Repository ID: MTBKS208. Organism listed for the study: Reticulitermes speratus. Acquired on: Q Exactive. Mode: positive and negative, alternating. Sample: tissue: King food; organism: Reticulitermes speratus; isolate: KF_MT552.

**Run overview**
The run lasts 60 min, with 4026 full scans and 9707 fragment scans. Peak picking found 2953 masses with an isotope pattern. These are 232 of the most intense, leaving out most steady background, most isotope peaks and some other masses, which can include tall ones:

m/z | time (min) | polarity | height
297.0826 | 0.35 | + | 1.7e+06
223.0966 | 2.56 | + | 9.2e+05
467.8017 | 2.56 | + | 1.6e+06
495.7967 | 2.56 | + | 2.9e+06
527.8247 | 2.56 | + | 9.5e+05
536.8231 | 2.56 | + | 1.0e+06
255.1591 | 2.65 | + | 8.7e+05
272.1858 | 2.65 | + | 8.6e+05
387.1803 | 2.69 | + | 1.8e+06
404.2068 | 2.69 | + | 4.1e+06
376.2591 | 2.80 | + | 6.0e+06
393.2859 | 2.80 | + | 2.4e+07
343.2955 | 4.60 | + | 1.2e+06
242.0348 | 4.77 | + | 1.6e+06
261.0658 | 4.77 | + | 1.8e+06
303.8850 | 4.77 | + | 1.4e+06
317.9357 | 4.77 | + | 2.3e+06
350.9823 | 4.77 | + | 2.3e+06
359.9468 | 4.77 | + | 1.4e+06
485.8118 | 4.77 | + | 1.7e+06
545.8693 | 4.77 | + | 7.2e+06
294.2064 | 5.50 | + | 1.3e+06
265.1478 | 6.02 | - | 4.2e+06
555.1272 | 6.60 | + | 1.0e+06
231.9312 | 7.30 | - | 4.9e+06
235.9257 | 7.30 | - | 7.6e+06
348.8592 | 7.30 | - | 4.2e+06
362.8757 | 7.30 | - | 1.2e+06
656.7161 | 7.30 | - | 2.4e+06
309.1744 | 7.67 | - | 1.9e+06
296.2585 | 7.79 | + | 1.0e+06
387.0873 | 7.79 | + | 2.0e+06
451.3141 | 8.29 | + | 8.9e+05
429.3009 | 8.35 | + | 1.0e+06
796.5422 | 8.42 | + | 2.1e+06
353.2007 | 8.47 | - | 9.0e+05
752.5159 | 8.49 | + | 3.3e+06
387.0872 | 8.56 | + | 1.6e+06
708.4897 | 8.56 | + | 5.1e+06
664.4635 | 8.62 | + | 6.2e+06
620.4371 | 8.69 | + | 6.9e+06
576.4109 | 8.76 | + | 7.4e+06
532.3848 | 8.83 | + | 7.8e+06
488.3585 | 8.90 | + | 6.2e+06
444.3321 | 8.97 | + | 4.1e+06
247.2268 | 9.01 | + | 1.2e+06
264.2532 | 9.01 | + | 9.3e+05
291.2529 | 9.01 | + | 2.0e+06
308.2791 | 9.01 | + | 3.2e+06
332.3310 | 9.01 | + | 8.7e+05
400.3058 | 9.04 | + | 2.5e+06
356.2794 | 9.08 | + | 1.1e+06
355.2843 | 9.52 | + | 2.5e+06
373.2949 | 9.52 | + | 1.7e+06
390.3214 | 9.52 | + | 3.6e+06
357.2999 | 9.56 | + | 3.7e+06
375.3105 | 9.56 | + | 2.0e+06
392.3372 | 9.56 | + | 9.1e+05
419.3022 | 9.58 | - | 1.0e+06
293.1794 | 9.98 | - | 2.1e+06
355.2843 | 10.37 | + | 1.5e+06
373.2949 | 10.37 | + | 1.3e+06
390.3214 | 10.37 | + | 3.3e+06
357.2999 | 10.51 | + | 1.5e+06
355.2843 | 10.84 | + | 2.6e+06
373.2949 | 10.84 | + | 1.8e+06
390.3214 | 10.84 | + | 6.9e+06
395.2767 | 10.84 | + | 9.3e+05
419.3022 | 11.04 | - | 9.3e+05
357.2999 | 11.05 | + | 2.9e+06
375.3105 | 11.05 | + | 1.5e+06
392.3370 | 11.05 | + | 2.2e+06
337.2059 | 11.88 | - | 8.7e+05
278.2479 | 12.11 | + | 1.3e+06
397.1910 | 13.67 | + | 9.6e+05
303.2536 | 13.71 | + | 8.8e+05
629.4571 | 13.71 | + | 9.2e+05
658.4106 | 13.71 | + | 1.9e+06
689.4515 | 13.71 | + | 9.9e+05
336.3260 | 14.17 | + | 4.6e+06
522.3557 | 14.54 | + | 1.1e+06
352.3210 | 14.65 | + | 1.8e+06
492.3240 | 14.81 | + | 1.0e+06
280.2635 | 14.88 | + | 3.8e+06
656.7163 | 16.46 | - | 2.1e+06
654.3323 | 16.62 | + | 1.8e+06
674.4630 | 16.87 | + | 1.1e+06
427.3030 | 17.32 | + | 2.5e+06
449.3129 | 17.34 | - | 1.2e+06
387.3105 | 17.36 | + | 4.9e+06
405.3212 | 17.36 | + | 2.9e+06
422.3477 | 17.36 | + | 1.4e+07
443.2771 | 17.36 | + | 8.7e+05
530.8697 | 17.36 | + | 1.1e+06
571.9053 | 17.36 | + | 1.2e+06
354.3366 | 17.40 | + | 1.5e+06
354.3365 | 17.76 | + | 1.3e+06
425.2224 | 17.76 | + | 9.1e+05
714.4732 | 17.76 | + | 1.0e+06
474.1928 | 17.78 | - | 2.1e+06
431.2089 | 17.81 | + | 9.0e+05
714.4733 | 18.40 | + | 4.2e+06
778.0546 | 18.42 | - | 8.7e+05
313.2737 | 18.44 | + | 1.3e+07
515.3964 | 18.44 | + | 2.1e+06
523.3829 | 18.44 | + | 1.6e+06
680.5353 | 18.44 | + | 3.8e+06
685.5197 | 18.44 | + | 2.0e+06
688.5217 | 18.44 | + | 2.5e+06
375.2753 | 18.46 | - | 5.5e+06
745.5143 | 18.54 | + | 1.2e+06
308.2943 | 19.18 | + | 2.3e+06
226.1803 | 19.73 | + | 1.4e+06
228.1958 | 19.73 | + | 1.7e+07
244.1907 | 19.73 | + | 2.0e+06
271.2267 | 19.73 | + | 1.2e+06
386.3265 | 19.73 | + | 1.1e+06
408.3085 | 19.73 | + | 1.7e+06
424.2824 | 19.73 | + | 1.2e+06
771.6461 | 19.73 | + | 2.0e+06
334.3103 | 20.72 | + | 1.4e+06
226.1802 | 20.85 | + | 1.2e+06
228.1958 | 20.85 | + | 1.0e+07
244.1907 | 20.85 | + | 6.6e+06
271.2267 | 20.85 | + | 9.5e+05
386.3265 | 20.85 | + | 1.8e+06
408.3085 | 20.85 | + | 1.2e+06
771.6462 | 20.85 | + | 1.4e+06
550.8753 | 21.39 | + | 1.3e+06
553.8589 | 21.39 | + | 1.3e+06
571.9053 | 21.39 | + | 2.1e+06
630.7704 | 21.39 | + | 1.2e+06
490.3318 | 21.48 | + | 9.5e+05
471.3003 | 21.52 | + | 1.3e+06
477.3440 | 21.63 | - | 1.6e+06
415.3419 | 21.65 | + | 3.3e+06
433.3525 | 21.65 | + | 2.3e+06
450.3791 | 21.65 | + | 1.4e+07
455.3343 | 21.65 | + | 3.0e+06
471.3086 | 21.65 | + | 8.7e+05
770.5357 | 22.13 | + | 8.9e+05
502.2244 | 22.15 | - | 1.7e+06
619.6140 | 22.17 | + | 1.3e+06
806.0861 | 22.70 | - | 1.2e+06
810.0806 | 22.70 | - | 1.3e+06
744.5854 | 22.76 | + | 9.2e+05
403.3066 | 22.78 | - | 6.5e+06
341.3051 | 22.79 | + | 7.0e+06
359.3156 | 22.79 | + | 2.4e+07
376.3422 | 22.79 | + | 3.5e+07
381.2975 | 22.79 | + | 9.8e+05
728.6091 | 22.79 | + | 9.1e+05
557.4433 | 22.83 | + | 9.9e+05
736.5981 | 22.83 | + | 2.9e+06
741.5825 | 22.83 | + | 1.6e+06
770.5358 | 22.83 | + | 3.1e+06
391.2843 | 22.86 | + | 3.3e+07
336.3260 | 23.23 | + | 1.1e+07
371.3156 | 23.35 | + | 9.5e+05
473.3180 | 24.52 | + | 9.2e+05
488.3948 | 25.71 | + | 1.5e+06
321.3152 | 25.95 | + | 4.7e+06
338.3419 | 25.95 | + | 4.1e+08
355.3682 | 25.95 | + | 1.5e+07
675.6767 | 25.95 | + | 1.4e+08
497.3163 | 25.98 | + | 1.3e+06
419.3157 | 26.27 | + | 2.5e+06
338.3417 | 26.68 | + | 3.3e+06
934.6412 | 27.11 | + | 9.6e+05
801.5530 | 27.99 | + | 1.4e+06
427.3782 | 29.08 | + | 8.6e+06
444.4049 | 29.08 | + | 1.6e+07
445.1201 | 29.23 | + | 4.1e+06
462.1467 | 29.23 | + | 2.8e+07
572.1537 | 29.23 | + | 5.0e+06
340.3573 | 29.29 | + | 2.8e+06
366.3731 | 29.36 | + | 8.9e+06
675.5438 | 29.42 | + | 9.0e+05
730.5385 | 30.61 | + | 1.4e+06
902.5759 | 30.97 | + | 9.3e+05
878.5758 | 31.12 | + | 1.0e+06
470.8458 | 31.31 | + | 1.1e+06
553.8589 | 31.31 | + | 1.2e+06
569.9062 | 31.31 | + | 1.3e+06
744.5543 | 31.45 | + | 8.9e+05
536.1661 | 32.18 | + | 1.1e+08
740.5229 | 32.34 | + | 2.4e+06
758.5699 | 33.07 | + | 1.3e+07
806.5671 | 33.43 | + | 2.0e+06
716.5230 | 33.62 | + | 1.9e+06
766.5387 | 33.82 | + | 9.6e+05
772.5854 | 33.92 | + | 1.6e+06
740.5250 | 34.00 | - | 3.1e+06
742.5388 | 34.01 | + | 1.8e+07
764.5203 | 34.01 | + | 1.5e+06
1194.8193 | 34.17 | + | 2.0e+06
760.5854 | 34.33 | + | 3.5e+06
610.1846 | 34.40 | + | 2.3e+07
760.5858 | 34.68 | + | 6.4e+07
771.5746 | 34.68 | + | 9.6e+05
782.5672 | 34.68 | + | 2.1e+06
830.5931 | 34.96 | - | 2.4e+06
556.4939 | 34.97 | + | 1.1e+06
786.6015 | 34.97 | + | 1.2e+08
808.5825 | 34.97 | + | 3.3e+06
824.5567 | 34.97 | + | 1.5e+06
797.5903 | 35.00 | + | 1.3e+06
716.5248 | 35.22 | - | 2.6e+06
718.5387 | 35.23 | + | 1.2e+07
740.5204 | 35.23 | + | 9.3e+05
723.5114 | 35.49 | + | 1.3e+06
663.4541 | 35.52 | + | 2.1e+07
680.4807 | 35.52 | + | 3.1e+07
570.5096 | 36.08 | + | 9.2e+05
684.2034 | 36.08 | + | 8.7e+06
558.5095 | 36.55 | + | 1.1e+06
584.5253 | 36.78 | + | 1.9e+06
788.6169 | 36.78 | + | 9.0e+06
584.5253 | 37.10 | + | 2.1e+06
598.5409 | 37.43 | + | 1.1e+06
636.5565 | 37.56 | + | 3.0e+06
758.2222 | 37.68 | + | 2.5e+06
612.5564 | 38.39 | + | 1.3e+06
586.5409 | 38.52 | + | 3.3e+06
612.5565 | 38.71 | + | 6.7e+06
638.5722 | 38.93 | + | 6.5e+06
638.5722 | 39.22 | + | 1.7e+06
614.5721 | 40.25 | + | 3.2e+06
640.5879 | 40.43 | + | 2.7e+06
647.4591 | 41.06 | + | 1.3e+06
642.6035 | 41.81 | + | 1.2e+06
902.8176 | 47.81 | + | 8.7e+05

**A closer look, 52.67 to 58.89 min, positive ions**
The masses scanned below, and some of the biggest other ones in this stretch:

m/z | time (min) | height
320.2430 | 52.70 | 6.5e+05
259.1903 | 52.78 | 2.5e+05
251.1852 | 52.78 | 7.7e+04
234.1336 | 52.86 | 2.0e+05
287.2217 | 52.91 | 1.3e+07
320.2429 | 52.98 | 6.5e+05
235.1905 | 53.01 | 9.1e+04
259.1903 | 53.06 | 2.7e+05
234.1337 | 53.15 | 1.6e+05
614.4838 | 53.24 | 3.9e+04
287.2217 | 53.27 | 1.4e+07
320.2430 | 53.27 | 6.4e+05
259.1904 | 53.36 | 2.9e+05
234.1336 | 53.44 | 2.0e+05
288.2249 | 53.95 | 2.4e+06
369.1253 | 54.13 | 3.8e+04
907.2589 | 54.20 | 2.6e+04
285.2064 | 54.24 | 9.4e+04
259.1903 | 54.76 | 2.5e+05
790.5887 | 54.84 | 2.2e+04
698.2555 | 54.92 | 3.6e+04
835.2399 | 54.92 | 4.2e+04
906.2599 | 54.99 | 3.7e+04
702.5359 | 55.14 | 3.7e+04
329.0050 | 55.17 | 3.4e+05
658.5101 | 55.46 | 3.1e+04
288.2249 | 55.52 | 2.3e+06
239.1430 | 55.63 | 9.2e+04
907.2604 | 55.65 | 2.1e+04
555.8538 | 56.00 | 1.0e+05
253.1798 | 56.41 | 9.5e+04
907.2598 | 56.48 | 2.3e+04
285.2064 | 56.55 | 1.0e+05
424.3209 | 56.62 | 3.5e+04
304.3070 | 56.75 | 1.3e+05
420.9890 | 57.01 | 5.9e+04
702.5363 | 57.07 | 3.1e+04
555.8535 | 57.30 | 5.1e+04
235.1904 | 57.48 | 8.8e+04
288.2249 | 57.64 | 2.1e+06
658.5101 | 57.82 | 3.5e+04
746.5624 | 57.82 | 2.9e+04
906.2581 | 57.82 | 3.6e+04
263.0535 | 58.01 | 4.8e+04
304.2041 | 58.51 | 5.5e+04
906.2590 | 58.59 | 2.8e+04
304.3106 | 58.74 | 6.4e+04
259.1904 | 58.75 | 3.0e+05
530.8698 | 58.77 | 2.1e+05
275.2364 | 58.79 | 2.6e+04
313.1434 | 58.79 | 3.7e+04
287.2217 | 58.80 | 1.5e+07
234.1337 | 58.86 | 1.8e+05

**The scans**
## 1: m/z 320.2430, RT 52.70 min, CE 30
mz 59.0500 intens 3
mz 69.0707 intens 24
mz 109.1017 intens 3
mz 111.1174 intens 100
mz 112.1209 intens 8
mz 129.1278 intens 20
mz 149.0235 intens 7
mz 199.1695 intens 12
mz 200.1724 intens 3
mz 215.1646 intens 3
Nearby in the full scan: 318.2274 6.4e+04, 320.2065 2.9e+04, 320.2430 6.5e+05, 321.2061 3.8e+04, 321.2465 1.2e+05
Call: C16H34NO5+; most likely C16H30O5 as [M+NH4]+. No structure assigned. Confidence 0.96.
Fragment ions: 69.0707 C5H9+; 111.1174 C8H15+; 129.1278 C8H17O+; 199.1695 C12H23O2+

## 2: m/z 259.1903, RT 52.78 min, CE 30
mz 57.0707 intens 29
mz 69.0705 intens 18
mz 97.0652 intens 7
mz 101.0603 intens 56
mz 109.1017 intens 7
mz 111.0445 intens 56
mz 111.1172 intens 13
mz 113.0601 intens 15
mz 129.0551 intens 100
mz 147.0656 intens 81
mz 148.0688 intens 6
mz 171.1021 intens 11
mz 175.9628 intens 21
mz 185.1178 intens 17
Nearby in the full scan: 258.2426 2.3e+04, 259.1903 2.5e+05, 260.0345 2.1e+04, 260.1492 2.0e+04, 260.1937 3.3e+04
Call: C14H27O4+; most likely C14H26O4 as [M+H]+. No structure assigned. Confidence 0.99. Class: Fatty Acyls.
Fragment ions: 57.0707 C4H9+; 69.0705 C5H9+; 97.0652 C6H9O+; 101.0603 C5H9O2+; 109.1017 C8H13+; 111.0445 C6H7O2+; 111.1172 C8H15+; 113.0601 C6H9O2+; 129.0551 C6H9O3+; 147.0656 C6H11O4+; 171.1021 C9H15O3+; 185.1178 C10H17O3+
Chance of each structure for C14H26O4 [M+H]+: Diisobutyl adipate, CC(C)COC(=O)CCCCC(=O)OCC(C)C 49%; dibutyladipate, CCCCOC(=O)CCCCC(=O)OCCCC 13%; something else 38%

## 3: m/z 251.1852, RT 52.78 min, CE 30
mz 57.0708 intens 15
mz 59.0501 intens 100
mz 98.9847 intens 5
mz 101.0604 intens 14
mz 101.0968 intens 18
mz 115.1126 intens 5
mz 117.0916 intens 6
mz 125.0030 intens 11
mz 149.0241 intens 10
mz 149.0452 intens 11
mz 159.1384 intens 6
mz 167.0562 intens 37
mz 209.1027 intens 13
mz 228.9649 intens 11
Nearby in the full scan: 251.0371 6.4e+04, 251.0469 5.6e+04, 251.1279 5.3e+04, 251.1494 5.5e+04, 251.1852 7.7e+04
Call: C12H27O5+; most likely C12H26O5 as [M+H]+. No structure assigned. Confidence 0.93.
Fragment ions: 57.0708 C4H9+; 59.0501 C3H7O+; 101.0604 C5H9O2+; 101.0968 C6H13O+; 115.1126 C7H15O+; 117.0916 C6H13O2+; 159.1384 C9H19O2+

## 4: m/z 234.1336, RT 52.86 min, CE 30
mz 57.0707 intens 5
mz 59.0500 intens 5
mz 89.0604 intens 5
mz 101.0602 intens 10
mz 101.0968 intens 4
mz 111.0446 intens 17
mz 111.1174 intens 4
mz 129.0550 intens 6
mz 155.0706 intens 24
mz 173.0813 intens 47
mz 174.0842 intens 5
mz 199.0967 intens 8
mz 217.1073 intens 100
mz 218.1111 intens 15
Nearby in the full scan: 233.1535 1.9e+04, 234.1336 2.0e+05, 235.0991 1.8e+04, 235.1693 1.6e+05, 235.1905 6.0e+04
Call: The ion is C10H20NO5+. Confidence 1.00.
Fragment ions: 57.0707 C4H9+; 59.0500 C3H7O+; 89.0604 C4H9O2+; 101.0602 C5H9O2+; 101.0968 C6H13O+; 111.0446 C6H7O2+; 111.1174 C8H15+; 129.0550 C6H9O3+; 155.0706 C8H11O3+; 173.0813 C8H13O4+; 199.0967 C10H15O4+; 217.1073 C10H17O5+

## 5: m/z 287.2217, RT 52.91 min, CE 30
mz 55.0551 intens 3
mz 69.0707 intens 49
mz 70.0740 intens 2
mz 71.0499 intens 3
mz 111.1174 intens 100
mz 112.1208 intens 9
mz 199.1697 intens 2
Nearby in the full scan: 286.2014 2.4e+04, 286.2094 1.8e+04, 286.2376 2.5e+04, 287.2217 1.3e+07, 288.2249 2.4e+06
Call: [M+H]+ of C16H30O4: 2,2,4-Trimethyl-1,3-pentadienol diisobutyrate, CC(C)C(=O)OCC(C)(C)C(OC(=O)C(C)C)C(C)C. Confidence 0.93. Class: Carboxylic acids and derivatives.
Fragment ions: 69.0707 C5H9+; 111.1174 C8H15+
Chance of each structure for C16H30O4 [M+H]+: 2,2,4-Trimethyl-1,3-pentadienol diisobutyrate, CC(C)C(=O)OCC(C)(C)C(OC(=O)C(C)C)C(C)C 93%; something else 7%

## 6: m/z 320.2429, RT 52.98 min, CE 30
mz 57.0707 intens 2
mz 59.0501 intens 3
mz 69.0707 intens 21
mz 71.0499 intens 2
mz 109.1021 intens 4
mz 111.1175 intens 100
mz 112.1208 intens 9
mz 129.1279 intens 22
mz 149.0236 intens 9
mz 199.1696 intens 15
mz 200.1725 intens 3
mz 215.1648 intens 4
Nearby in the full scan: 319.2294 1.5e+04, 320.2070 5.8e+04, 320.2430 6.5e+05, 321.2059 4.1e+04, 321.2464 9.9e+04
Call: C16H34NO5+; most likely C16H30O5 as [M+NH4]+. No structure assigned. Confidence 0.95.
Fragment ions: 69.0707 C5H9+; 111.1175 C8H15+; 129.1279 C8H17O+; 199.1696 C12H23O2+

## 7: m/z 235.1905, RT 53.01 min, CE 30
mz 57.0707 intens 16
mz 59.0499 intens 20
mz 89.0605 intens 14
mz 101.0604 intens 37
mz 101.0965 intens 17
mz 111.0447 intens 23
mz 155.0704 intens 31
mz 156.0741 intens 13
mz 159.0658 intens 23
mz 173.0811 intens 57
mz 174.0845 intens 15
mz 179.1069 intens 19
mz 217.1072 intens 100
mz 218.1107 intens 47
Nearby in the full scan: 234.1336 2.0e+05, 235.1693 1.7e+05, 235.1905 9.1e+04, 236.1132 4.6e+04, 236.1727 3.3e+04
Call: Formula: undetermined. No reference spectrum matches. The spectrum may be mixed.

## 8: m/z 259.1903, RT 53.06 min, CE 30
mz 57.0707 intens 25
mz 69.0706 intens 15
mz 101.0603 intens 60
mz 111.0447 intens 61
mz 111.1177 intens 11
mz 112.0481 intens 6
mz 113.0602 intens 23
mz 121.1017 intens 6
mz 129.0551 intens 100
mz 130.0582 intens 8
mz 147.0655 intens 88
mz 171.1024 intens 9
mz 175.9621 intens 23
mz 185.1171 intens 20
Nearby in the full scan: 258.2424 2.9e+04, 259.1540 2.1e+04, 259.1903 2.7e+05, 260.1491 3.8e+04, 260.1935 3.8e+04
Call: C14H27O4+; most likely C14H26O4 as [M+H]+. No structure assigned. Confidence 0.99.
Fragment ions: 57.0707 C4H9+; 69.0706 C5H9+; 101.0603 C5H9O2+; 111.0447 C6H7O2+; 111.1177 C8H15+; 113.0602 C6H9O2+; 121.1017 C9H13+; 129.0551 C6H9O3+; 147.0655 C6H11O4+; 171.1024 C9H15O3+; 185.1171 C10H17O3+
Chance of each structure for C14H26O4 [M+H]+: Diisobutyl adipate, CC(C)COC(=O)CCCCC(=O)OCC(C)C 49%; dibutyladipate, CCCCOC(=O)CCCCC(=O)OCCCC 13%; something else 38%

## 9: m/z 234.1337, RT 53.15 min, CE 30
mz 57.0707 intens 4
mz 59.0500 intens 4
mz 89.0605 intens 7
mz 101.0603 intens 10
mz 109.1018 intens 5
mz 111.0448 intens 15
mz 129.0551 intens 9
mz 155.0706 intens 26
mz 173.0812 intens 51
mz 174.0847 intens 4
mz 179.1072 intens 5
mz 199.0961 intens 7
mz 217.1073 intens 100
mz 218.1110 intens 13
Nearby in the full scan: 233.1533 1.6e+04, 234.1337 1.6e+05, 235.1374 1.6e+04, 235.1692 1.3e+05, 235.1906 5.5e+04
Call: The ion is C10H20NO5+. Confidence 1.00.
Fragment ions: 89.0605 C4H9O2+; 101.0603 C5H9O2+; 109.1018 C8H13+; 111.0448 C6H7O2+; 129.0551 C6H9O3+; 155.0706 C8H11O3+; 173.0812 C8H13O4+; 199.0961 C10H15O4+; 217.1073 C10H17O5+

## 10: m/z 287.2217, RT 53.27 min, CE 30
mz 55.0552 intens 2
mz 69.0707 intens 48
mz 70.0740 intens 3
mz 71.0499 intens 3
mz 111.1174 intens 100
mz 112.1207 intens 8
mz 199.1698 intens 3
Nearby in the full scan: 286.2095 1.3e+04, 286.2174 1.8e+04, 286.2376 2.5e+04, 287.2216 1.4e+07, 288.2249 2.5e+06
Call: C16H30O4, seen as [M+H]+. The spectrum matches 2,2,4-Trimethyl-1,3-pentadienol diisobutyrate, CC(C)C(=O)OCC(C)(C)C(OC(=O)C(C)C)C(C)C (MSI level 2).
Fragment ions: 55.0552 C4H7+; 69.0707 C5H9+; 71.0499 C4H7O+; 111.1174 C8H15+

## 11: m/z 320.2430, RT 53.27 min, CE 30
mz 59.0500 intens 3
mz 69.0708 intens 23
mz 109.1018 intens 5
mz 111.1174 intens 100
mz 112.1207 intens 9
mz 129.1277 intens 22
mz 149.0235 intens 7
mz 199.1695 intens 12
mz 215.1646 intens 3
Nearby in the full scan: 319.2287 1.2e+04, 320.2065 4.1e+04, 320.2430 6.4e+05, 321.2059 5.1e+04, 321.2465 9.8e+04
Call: C16H34NO5+; most likely C16H30O5 as [M+NH4]+. No structure assigned. Confidence 0.96.
Fragment ions: 69.0708 C5H9+; 109.1018 C8H13+; 111.1174 C8H15+; 129.1277 C8H17O+; 199.1695 C12H23O2+

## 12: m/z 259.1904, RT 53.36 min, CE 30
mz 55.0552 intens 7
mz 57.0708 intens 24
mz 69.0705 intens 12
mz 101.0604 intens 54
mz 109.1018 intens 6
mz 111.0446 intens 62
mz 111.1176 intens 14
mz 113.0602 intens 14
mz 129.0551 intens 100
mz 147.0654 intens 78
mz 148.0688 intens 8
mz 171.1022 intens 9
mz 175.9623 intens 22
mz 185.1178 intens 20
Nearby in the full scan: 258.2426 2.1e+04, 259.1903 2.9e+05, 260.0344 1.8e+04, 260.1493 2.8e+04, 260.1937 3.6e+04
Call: C14H27O4+; most likely C14H26O4 as [M+H]+. No structure assigned. Confidence 0.99.
Fragment ions: 55.0552 C4H7+; 57.0708 C4H9+; 69.0705 C5H9+; 101.0604 C5H9O2+; 109.1018 C8H13+; 111.0446 C6H7O2+; 111.1176 C8H15+; 113.0602 C6H9O2+; 129.0551 C6H9O3+; 147.0654 C6H11O4+; 171.1022 C9H15O3+; 185.1178 C10H17O3+
Chance of each structure for C14H26O4 [M+H]+: Diisobutyl adipate, CC(C)COC(=O)CCCCC(=O)OCC(C)C 49%; dibutyladipate, CCCCOC(=O)CCCCC(=O)OCCCC 13%; something else 38%

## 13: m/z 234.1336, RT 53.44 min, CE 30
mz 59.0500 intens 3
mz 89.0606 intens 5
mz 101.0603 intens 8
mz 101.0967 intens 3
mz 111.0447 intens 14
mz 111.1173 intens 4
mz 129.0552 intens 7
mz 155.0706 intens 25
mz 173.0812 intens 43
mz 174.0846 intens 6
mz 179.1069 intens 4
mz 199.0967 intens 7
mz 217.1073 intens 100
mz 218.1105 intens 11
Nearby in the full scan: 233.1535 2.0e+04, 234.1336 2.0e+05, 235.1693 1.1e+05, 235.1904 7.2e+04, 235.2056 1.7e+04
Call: The ion is C10H20NO5+. Confidence 1.00.
Fragment ions: 89.0606 C4H9O2+; 101.0603 C5H9O2+; 111.0447 C6H7O2+; 111.1173 C8H15+; 129.0552 C6H9O3+; 155.0706 C8H11O3+; 173.0812 C8H13O4+; 199.0967 C10H15O4+; 217.1073 C10H17O5+

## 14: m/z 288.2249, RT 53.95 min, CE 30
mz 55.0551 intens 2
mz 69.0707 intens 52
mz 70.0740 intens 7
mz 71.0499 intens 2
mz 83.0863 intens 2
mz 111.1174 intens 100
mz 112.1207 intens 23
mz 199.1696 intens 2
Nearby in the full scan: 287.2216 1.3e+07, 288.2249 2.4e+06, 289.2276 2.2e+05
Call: Likely 2,2,4-Trimethyl-1,3-pentadienol diisobutyrate, CC(C)C(=O)OCC(C)(C)C(OC(=O)C(C)C)C(C)C (C16H30O4, [M+H]+). What was isolated is the M+1 isotope of that ion. Confidence 0.87.

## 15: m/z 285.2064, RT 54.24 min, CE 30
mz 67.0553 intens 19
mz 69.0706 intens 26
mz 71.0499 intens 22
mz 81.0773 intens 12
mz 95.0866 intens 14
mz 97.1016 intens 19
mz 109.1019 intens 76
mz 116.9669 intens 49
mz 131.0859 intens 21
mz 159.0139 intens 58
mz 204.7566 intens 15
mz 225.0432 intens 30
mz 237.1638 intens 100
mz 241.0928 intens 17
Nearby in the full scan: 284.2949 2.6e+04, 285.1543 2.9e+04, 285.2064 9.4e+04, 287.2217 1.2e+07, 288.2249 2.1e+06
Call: Formula: undetermined. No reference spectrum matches.

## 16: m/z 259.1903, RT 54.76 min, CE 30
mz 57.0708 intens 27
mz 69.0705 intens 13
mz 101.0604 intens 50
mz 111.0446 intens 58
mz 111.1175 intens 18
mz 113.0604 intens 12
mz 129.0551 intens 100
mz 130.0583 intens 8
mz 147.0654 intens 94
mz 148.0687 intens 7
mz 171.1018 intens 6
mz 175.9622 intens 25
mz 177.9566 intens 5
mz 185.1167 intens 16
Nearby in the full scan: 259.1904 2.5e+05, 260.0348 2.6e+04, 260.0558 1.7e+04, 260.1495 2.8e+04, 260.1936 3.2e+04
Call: C14H27O4+; most likely C14H26O4 as [M+H]+. No structure assigned. Confidence 0.95.
Fragment ions: 57.0708 C4H9+; 69.0705 C5H9+; 101.0604 C5H9O2+; 111.0446 C6H7O2+; 111.1175 C8H15+; 113.0604 C6H9O2+; 129.0551 C6H9O3+; 147.0654 C6H11O4+; 171.1018 C9H15O3+

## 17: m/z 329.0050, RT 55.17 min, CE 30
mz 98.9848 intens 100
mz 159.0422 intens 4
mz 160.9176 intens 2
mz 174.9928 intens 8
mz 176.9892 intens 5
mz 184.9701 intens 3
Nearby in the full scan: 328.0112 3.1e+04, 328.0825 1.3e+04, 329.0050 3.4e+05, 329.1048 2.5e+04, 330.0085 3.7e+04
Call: Tentative formulas, best first: C7H11ClN4O7P+, score 0.09. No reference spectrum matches.

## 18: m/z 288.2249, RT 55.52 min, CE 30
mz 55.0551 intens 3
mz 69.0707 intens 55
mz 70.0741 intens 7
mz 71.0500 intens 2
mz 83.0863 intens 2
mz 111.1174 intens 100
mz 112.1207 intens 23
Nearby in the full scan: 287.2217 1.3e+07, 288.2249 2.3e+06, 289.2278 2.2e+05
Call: Likely 2,2,4-Trimethyl-1,3-pentadienol diisobutyrate, CC(C)C(=O)OCC(C)(C)C(OC(=O)C(C)C)C(C)C (C16H30O4, [M+H]+). What was isolated is the M+1 isotope of that ion. Confidence 0.87.

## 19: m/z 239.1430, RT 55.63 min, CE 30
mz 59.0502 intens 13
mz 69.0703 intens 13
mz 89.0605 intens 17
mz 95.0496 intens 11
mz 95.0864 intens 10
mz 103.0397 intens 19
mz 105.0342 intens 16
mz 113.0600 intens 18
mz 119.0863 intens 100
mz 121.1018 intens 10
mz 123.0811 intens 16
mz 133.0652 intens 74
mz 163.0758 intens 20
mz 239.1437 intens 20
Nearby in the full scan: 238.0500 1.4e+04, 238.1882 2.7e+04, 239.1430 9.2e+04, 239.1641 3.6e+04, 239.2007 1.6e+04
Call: Tentative formulas, best first: C17H19O+, score 0.83. Assuming C17H19O+: peaks explained: 133.0652 C9H9O+, 123.0811 C8H11O+, 121.1018 C9H13+, 119.0863 C9H11+, 105.0342 C7H5O+, 95.0864 C7H11+, 95.0496 C6H7O+, 69.0703 C5H9+, 59.0502 C3H7O+. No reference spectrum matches.

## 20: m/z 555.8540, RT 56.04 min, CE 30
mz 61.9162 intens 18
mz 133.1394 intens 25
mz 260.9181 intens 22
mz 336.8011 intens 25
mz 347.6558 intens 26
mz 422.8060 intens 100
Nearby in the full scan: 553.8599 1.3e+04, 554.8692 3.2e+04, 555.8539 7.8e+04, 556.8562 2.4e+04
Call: Reads as inorganic or metal-containing ion. Confidence 0.65.

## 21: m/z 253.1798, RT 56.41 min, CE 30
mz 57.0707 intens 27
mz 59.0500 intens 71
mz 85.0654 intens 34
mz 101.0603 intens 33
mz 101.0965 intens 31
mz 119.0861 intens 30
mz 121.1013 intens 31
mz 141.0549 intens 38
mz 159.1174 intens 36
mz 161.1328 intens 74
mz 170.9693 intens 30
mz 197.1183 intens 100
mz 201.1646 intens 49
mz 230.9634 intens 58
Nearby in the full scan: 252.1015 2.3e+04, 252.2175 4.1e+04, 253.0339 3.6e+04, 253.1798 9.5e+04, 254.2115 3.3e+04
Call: C15H25O3+; most likely C15H24O3 as [M+H]+. No structure assigned. Confidence 0.88.
Fragment ions: 57.0707 C4H9+; 59.0500 C3H7O+; 85.0654 C5H9O+; 101.0603 C5H9O2+; 101.0965 C6H13O+; 119.0861 C9H11+; 121.1013 C9H13+; 141.0549 C7H9O3+; 159.1174 C12H15+; 161.1328 C12H17+; 197.1183 C11H17O3+

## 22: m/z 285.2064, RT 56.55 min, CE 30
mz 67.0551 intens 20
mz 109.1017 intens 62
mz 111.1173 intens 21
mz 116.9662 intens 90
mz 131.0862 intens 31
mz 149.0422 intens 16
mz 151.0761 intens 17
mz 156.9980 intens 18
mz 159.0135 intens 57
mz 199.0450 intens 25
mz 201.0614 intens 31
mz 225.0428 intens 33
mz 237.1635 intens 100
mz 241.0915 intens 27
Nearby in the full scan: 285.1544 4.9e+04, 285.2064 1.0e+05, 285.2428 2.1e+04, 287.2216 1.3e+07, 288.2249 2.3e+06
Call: Formula: undetermined. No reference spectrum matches.

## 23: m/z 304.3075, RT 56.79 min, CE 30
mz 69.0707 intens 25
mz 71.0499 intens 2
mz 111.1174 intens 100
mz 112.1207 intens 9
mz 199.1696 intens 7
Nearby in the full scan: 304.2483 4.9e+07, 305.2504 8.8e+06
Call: Formula: undetermined. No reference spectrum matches. The spectrum may be mixed.

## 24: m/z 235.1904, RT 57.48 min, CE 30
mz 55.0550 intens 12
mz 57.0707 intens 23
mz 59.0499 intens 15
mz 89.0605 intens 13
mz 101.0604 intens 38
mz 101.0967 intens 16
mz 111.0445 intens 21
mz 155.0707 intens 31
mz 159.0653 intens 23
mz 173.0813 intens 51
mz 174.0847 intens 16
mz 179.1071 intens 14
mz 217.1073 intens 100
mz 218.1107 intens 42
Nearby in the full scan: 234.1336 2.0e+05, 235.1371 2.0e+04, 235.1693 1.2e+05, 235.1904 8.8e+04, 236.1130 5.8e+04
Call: Formula: undetermined. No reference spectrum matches. The spectrum may be mixed.

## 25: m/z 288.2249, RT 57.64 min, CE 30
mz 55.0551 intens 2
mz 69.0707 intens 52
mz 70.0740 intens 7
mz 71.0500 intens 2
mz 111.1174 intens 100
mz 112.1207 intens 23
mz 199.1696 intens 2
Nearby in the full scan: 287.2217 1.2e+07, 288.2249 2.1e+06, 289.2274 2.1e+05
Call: Likely 2,2,4-Trimethyl-1,3-pentadienol diisobutyrate, CC(C)C(=O)OCC(C)(C)C(OC(=O)C(C)C)C(C)C (C16H30O4, [M+H]+). What was isolated is the M+1 isotope of that ion. Confidence 0.87.

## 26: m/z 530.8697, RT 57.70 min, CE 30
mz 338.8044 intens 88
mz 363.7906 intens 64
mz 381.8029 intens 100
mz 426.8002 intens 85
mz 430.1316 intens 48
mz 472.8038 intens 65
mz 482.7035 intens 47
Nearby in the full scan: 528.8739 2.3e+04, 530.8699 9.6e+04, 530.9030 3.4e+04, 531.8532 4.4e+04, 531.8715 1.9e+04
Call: Reads as inorganic or metal-containing ion. Confidence 0.80.

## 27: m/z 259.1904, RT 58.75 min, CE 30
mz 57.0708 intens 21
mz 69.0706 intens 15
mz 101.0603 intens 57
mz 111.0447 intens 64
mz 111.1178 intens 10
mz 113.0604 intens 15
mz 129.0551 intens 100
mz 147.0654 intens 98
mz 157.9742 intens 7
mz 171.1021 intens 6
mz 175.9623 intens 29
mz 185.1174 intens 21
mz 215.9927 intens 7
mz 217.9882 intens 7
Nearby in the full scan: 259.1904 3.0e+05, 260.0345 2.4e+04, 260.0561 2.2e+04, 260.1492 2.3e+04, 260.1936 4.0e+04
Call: C14H27O4+; most likely C14H26O4 as [M+H]+. No structure assigned. Confidence 0.98. Class: Fatty Acyls.
Fragment ions: 57.0708 C4H9+; 69.0706 C5H9+; 101.0603 C5H9O2+; 111.0447 C6H7O2+; 111.1178 C8H15+; 113.0604 C6H9O2+; 129.0551 C6H9O3+; 147.0654 C6H11O4+; 171.1021 C9H15O3+; 185.1174 C10H17O3+
Chance of each structure for C14H26O4 [M+H]+: Diisobutyl adipate, CC(C)COC(=O)CCCCC(=O)OCC(C)C 49%; dibutyladipate, CCCCOC(=O)CCCCC(=O)OCCCC 13%; something else 38%

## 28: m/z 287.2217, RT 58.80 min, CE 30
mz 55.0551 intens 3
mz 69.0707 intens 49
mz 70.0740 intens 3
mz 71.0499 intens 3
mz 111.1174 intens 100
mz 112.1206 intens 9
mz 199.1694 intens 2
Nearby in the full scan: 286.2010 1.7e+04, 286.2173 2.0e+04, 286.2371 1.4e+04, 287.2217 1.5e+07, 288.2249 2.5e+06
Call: [M+H]+ of C16H30O4: 2,2,4-Trimethyl-1,3-pentadienol diisobutyrate, CC(C)C(=O)OCC(C)(C)C(OC(=O)C(C)C)C(C)C. Confidence 0.93. Class: Carboxylic acids and derivatives.
Fragment ions: 69.0707 C5H9+; 111.1174 C8H15+
Chance of each structure for C16H30O4 [M+H]+: 2,2,4-Trimethyl-1,3-pentadienol diisobutyrate, CC(C)C(=O)OCC(C)(C)C(OC(=O)C(C)C)C(C)C 93%; something else 7%

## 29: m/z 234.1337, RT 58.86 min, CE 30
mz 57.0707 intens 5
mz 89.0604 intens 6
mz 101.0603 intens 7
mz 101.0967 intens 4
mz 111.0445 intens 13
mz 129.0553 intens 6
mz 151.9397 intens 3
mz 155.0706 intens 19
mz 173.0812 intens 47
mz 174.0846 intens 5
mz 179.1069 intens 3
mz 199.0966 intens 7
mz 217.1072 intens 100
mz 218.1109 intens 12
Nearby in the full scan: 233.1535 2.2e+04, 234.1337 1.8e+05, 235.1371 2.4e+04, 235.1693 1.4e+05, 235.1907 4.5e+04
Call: The ion is C10H20NO5+. Confidence 1.00.
Fragment ions: 57.0707 C4H9+; 89.0604 C4H9O2+; 101.0603 C5H9O2+; 111.0445 C6H7O2+; 129.0553 C6H9O3+; 155.0706 C8H11O3+; 173.0812 C8H13O4+; 199.0966 C10H15O4+; 217.1072 C10H17O5+

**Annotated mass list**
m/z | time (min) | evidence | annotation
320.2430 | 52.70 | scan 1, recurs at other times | probably C16H30O5 [M+NH4]+ (perhaps background, or a peak's tail)
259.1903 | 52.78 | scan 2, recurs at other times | probably C14H26O4 [M+H]+ (perhaps background, or a peak's tail)
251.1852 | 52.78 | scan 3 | probably C12H26O5 [M+H]+
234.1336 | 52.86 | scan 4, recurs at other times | C10H20NO5+ (perhaps background, or a peak's tail)
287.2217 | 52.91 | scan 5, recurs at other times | 2,2,4-Trimethyl-1,3-pentadienol diisobutyrate, C16H30O4 [M+H]+, usually a lab contaminant (perhaps background, or a peak's tail)
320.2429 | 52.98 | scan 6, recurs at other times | probably C16H30O5 [M+NH4]+ (perhaps background, or a peak's tail)
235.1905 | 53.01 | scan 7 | unlabelled
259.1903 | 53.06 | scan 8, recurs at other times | probably C14H26O4 [M+H]+ (perhaps background, or a peak's tail)
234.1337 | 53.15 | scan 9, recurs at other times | C10H20NO5+ (perhaps background, or a peak's tail)
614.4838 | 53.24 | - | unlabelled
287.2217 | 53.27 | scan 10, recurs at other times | putatively 2,2,4-Trimethyl-1,3-pentadienol diisobutyrate, C16H30O4 [M+H]+, usually a lab contaminant (perhaps background, or a peak's tail)
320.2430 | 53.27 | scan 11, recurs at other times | probably C16H30O5 [M+NH4]+ (perhaps background, or a peak's tail)
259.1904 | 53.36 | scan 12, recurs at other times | probably C14H26O4 [M+H]+ (perhaps background, or a peak's tail)
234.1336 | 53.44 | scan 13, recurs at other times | C10H20NO5+ (perhaps background, or a peak's tail)
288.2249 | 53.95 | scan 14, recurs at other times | perhaps an isotope peak of C16H31O4+ (perhaps background, or a peak's tail)
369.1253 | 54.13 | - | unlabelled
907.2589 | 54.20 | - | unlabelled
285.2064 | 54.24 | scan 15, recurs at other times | unlabelled (perhaps background, or a peak's tail)
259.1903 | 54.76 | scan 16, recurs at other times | probably C14H26O4 [M+H]+ (perhaps background, or a peak's tail)
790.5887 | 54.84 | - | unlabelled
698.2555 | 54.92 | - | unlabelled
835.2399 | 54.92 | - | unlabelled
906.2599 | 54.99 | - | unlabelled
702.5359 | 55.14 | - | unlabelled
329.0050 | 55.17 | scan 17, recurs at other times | unlabelled (perhaps background, or a peak's tail)
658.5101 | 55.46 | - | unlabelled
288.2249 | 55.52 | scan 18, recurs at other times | perhaps an isotope peak of C16H31O4+ (perhaps background, or a peak's tail)
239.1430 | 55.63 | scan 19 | unlabelled
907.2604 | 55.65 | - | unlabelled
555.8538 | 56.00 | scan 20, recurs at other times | probably an inorganic or metal-containing ion (perhaps background, or a peak's tail)
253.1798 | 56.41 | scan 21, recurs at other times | probably C15H24O3 [M+H]+ (perhaps background, or a peak's tail)
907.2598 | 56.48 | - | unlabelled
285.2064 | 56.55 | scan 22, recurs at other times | unlabelled (perhaps background, or a peak's tail)
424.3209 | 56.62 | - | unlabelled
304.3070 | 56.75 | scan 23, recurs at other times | unlabelled (perhaps background, or a peak's tail)
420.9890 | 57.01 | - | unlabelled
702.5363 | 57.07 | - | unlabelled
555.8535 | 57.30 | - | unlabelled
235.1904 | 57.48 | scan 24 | unlabelled
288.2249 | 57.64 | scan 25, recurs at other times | perhaps an isotope peak of C16H31O4+ (perhaps background, or a peak's tail)
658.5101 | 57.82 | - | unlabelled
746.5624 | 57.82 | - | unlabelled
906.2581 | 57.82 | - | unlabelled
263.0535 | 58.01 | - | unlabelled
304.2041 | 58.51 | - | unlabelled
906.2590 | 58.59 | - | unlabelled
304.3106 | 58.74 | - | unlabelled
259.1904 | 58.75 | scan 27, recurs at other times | probably C14H26O4 [M+H]+ (perhaps background, or a peak's tail)
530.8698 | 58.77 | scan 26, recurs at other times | probably an inorganic or metal-containing ion (perhaps background, or a peak's tail)
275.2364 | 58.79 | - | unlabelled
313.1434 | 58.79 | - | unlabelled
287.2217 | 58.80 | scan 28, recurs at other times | 2,2,4-Trimethyl-1,3-pentadienol diisobutyrate, C16H30O4 [M+H]+, usually a lab contaminant (perhaps background, or a peak's tail)
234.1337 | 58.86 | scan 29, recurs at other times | C10H20NO5+ (perhaps background, or a peak's tail)